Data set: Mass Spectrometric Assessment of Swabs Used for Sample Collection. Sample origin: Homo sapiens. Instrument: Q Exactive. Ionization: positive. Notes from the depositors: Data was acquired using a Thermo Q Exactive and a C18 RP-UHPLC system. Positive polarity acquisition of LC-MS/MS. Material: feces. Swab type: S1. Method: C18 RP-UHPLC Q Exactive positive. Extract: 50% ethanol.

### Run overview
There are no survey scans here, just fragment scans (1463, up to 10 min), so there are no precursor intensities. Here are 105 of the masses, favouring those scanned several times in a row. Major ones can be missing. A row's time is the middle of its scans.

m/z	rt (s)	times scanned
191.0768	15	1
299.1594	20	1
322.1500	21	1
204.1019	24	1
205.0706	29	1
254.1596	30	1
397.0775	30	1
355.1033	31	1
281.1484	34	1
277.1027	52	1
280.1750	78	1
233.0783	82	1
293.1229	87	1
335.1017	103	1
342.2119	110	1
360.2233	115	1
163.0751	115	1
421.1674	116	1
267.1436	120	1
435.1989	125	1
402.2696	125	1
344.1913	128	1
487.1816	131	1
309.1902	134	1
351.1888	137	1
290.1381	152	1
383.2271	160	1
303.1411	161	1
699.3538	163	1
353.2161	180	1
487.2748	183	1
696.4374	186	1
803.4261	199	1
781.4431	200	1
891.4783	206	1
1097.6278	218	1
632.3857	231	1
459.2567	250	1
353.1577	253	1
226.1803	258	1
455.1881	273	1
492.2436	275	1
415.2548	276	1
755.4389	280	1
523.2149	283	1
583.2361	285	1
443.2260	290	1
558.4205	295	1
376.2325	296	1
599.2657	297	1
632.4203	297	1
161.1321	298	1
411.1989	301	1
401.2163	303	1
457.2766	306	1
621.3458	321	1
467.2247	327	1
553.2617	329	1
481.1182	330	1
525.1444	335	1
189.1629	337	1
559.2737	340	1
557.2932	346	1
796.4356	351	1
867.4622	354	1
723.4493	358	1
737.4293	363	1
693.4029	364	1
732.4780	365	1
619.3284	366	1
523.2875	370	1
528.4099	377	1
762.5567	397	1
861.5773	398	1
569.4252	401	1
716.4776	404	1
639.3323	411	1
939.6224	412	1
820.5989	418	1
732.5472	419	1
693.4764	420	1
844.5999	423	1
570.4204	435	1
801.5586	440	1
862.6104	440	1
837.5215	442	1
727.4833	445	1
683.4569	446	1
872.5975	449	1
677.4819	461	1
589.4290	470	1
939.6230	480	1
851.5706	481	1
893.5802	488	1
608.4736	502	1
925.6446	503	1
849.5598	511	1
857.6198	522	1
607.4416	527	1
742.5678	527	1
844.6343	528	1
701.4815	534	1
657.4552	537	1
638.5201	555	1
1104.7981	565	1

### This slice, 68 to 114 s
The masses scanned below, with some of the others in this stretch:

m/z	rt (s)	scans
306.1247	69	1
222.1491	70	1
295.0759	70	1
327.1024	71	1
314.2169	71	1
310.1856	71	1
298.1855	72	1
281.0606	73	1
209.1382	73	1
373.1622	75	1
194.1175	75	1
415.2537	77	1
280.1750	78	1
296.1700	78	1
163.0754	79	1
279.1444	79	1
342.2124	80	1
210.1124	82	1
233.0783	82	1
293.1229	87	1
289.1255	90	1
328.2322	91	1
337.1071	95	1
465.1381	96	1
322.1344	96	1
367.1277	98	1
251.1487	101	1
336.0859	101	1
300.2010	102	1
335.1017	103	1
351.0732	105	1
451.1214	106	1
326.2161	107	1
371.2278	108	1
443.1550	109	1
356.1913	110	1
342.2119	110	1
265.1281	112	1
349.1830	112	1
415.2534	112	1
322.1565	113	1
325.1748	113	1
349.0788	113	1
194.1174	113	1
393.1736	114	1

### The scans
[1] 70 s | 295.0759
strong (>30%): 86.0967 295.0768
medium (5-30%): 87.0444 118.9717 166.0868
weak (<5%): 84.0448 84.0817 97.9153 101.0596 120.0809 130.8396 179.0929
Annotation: Low-mass fragments fit 166.0868 C9H12NO2+, 120.0809 C8H10N+, 101.0596 C5H9O2+, 87.0444 C4H7O2+, 86.0967 C5H12N+, 84.0448 C4H6NO+. Possible markers: 86.0967 (leucine or isoleucine immonium).

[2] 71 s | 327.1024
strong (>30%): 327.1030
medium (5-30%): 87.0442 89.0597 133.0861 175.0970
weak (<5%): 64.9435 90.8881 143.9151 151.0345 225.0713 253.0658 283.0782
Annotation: Candidate ion formulas, none certain: C19H16FO4+ 0.51. Top candidate: [M+H]+ of C19H15FO4. Under C19H16FO4+: fragment formulas: 225.0713 C15H10FO+, 87.0442 C4H7O2+.

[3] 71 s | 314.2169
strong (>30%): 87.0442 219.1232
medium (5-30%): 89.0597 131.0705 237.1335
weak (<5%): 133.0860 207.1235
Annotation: Tentative composition C13H32NO7+. The call may need more than this one scan. Estimated probability 0.68.
Assigned peaks:
87.0442: C4H7O2+
89.0597: C4H9O2+
131.0705: C6H11O3+
219.1232: C10H19O5+
237.1335: C10H21O6+
Possible structures for C13H28O7 [M+NH4]+ (probability):
hexaethylene glycol monomethyl ether, COCCOCCOCCOCCOCCOCCO, p=0.21
OCCCOCCOCCOCCOCCOCCO, p=0.04
none of these, p=0.75

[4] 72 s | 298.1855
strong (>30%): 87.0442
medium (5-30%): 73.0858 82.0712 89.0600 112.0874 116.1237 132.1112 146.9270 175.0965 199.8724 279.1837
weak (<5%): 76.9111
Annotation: C12H28NO7+; most likely C12H24O7 as [M+NH4]+. No structure assigned. This scan alone may not settle the call. Estimated probability 0.90.
Assigned peaks:
87.0442: C4H7O2+
89.0600: C4H9O2+
Possible structures for C12H24O7 [M+NH4]+ (probability):
CCOC(=O)COCCOCCOCCOCCO, p=0.43
none of these, p=0.57

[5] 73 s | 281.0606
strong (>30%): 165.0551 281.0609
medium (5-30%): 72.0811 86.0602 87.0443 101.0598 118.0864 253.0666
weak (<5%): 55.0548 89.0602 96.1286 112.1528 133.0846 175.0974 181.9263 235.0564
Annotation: Mass differences fit CO to 253.0666, CH2O2 to 235.0564. Low-mass fragments fit 101.0598 C5H9O2+, 89.0602 C4H9O2+, 87.0443 C4H7O2+, 86.0602 C4H8NO+, 72.0811 C4H10N+, 55.0548 C4H7+.

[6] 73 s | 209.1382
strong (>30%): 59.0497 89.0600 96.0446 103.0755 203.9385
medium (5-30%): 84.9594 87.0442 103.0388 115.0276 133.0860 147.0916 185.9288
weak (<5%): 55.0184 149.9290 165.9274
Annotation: Candidate ion formulas, none certain: C9H21O5+ 0.83. Top candidate: [M+H]+ of C9H20O5. Under C9H21O5+: peaks explained: 103.0755 C5H11O2+, 103.0388 C4H7O3+, 89.0600 C4H9O2+, 87.0442 C4H7O2+, 59.0497 C3H7O+, 55.0184 C3H3O+.

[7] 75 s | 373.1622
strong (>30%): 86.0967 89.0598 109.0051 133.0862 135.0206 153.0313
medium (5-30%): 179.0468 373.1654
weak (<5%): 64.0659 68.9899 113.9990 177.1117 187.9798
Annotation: Low-mass fragments fit 89.0598 C4H9O2+, 86.0967 C5H12N+. Possible markers: 89.0598 (polyethylene glycol unit), 86.0967 (leucine or isoleucine immonium).

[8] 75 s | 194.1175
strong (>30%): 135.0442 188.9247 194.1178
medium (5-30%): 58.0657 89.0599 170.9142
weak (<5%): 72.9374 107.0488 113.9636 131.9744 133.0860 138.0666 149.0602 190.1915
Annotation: C11H16NO2+; most likely C11H16NO2 as [M]+. No structure assigned. Estimated probability 0.83.
Assigned peaks:
58.0657: C3H8N+
135.0442: C8H7O2+
194.1178: C11H16NO2+ precursor
Possible structures for C11H16NO2 [M]+ (probability):
(4-carboxyphenyl)methyl-trimethylazanium, C[N+](C)(C)Cc1ccc(C(=O)O)cc1, p=0.50
(3-carboxyphenyl)methyl-trimethylazanium, C[N+](C)(C)Cc1cccc(C(=O)O)c1, p=0.03
none of these, p=0.47

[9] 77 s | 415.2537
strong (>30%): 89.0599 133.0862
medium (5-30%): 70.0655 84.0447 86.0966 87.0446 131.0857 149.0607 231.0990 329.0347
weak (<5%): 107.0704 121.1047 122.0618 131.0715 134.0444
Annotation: Low-mass fragments fit 131.0857 C10H11+, 89.0599 C4H9O2+, 87.0446 C4H7O2+, 86.0966 C5H12N+, 84.0447 C4H6NO+, 70.0655 C4H8N+. Possible markers: 89.0599 (polyethylene glycol unit), 86.0966 (leucine or isoleucine immonium), 70.0655 (proline immonium).

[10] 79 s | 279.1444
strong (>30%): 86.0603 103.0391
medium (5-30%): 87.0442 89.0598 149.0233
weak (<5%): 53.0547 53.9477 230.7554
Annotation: Tentative composition C12H23O7+. Estimated probability 0.50.
Assigned peaks:
87.0442: C4H7O2+
89.0598: C4H9O2+
103.0391: C4H7O3+
149.0233: C8H5O3+
Possible structures for C12H22O7 [M+H]+ (probability):
1,4,7,10,13,16-hexaoxacyclooctadecan-2-one, O=C1COCCOCCOCCOCCOCCO1, p=0.43
none of these, p=0.57

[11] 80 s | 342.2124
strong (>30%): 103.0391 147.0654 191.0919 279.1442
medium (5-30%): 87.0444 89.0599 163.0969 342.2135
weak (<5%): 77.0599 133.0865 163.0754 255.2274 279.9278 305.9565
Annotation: C14H32NO8+; most likely C14H28O8 as [M+NH4]+. No structure assigned. Estimated probability 0.90.
Assigned peaks:
87.0444: C4H7O2+
89.0599: C4H9O2+
103.0391: C4H7O3+
147.0654: C6H11O4+
163.0969: C7H15O4+
279.1442: C12H23O7+
342.2135: C14H32NO8+ precursor
Possible structures for C14H28O8 [M+NH4]+ (probability):
CCOC(=O)COCCOCCOCCOCCOCCO, p=0.07
CCOC(COCCOCCOCCOCC(=O)O)OCC (in silico), p=0.05
none of these, p=0.88

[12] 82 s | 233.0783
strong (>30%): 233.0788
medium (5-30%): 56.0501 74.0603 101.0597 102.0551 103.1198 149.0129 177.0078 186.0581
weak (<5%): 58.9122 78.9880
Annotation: Composition C11H14NaO4+; not identified further. This ion alone may not settle the call.

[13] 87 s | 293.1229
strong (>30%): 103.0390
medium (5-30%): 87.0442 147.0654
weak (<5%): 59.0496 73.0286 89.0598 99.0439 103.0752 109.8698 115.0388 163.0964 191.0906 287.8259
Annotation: C12H21O8+; most likely C12H20O8 as [M+H]+. No structure assigned. Estimated probability 0.76.
Assigned peaks:
87.0442: C4H7O2+
89.0598: C4H9O2+
103.0390: C4H7O3+
147.0654: C6H11O4+
Possible structures for C12H20O8 [M+H]+ (probability):
1,4,7,10,13,16-hexaoxacyclooctadecane-2,11-dione, O=C1COCCOCCOC(=O)COCCOCCO1, p=0.16
1,4,7,10,13,16-hexaoxacyclooctadecane-2,6-dione, O=C1COCC(=O)OCCOCCOCCOCCO1, p=0.14
1,4,7,10,13,16-hexaoxacyclooctadecane-2,9-dione, O=C1COCCOCC(=O)OCCOCCOCCO1, p=0.05
none of these, p=0.65

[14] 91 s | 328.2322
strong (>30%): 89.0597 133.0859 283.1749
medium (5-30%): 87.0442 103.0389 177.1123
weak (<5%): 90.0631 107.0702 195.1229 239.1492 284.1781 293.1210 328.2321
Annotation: Tentatively CCOCCOCCOCCOCCOCCOCCO (C14H30O7, [M+NH4]+). Estimated probability 0.62. Likely class: Organooxygen compounds.
Assigned peaks:
87.0442: C4H7O2+
89.0597: C4H9O2+
103.0389: C4H7O3+
195.1229: C8H19O5+
239.1492: C10H23O6+
283.1749: C12H27O7+
328.2321: C14H34NO7+ precursor
Possible structures for C14H30O7 [M+NH4]+ (probability):
CCOCCOCCOCCOCCOCCOCCO, p=0.62
none of these, p=0.38

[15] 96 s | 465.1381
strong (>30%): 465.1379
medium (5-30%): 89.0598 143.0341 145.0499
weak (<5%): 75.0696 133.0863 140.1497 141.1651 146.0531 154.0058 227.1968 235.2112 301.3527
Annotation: Low-mass fragments fit 145.0499 C6H9O4+, 143.0341 C6H7O4+, 89.0598 C4H9O2+. Possible markers: 89.0598 (polyethylene glycol unit).

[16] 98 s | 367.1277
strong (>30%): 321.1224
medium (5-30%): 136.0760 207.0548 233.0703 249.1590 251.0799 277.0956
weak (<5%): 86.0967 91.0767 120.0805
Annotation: Candidate ion formulas, none certain: C20H19N2O5+ 0.84. Top candidate: [M+H]+ of C20H18N2O5. Under C20H19N2O5+: assigned product ions: 321.1224 C19H17N2O3+, 233.0703 C15H9N2O+, 207.0548 C13H7N2O+, 136.0760 C8H10NO+. Mass differences fit CH2O2 to 321.1224.

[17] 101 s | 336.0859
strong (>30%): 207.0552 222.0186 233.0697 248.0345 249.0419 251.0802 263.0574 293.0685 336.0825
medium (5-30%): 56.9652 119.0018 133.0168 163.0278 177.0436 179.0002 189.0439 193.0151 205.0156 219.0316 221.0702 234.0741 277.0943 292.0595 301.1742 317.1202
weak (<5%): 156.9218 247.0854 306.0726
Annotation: Reads as metal adduct ion. Estimated probability 0.56.

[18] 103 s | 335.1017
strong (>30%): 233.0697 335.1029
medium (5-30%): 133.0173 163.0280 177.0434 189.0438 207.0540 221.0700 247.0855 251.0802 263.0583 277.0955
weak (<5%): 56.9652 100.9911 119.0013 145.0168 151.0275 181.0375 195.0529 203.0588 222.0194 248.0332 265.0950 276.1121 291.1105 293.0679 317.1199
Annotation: Reads as metal adduct ion. Estimated probability 0.61.

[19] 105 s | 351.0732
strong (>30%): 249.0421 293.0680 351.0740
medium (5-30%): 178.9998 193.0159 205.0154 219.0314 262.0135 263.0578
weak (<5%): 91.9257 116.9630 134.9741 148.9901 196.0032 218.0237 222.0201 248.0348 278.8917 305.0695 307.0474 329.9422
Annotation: Probably not a sample metabolite as such: iron adduct ion, FeC12H23O8+. Estimated probability 0.72.

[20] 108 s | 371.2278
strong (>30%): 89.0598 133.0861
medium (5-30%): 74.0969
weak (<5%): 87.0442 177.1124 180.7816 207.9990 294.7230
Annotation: Tentatively Octaethylene glycol, OCCOCCOCCOCCOCCOCCOCCOCCO (C16H34O9, [M+H]+). Estimated probability 0.63. Likely class: Organooxygen compounds.
Assigned peaks:
89.0598: C4H9O2+
Possible structures for C16H34O9 [M+H]+ (probability):
Octaethylene glycol, OCCOCCOCCOCCOCCOCCOCCOCCO, p=0.63
none of these, p=0.37

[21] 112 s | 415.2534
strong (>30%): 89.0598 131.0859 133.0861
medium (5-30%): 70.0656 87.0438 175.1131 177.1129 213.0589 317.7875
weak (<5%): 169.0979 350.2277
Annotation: Likely Nonaethylene glycol, OCCOCCOCCOCCOCCOCCOCCOCCOCCO or a close isomer (C18H38O10, [M+H]+). Estimated probability 0.89.
Assigned peaks:
87.0438: C4H7O2+
89.0598: C4H9O2+
131.0859: C10H11+
Possible structures for C18H38O10 [M+H]+ (probability):
Nonaethylene glycol, OCCOCCOCCOCCOCCOCCOCCOCCOCCO, p=0.44
none of these, p=0.56

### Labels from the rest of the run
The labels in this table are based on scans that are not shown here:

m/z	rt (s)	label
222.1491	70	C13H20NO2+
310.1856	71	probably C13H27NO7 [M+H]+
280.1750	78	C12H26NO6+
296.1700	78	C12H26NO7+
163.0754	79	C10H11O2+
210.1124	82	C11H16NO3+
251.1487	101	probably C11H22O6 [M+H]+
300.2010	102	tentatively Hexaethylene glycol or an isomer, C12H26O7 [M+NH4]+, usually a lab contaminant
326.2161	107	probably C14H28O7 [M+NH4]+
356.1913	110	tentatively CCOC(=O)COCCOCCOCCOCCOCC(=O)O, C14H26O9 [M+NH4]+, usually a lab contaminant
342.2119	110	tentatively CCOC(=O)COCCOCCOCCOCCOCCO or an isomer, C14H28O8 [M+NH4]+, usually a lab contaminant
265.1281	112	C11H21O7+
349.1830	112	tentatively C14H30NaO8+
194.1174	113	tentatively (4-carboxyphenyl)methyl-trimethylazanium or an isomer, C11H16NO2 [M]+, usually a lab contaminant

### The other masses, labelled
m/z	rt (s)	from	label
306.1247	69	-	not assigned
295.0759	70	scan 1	not assigned
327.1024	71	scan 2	not assigned
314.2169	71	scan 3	tentatively C13H32NO7+
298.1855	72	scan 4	probably C12H24O7 [M+NH4]+
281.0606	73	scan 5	not assigned
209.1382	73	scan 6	not assigned
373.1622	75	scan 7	not assigned
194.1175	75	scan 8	probably C11H16NO2 [M]+
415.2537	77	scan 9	not assigned
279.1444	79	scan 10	tentatively C12H23O7+
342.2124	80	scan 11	probably C14H28O8 [M+NH4]+
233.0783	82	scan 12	probably C11H14NaO4+
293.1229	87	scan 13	probably C12H20O8 [M+H]+
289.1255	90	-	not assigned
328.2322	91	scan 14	tentatively CCOCCOCCOCCOCCOCCOCCO, C14H30O7 [M+NH4]+, usually a lab contaminant
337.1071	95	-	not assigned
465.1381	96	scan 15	not assigned
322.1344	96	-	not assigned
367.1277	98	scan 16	not assigned
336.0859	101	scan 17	probably a metal adduct ion
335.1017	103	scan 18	probably a metal adduct ion
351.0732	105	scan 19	probably an iron adduct ion
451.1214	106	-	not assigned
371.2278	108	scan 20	tentatively Octaethylene glycol, C16H34O9 [M+H]+, usually a lab contaminant
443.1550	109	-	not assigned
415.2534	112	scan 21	likely Nonaethylene glycol or an isomer, C18H38O10 [M+H]+, usually a lab contaminant
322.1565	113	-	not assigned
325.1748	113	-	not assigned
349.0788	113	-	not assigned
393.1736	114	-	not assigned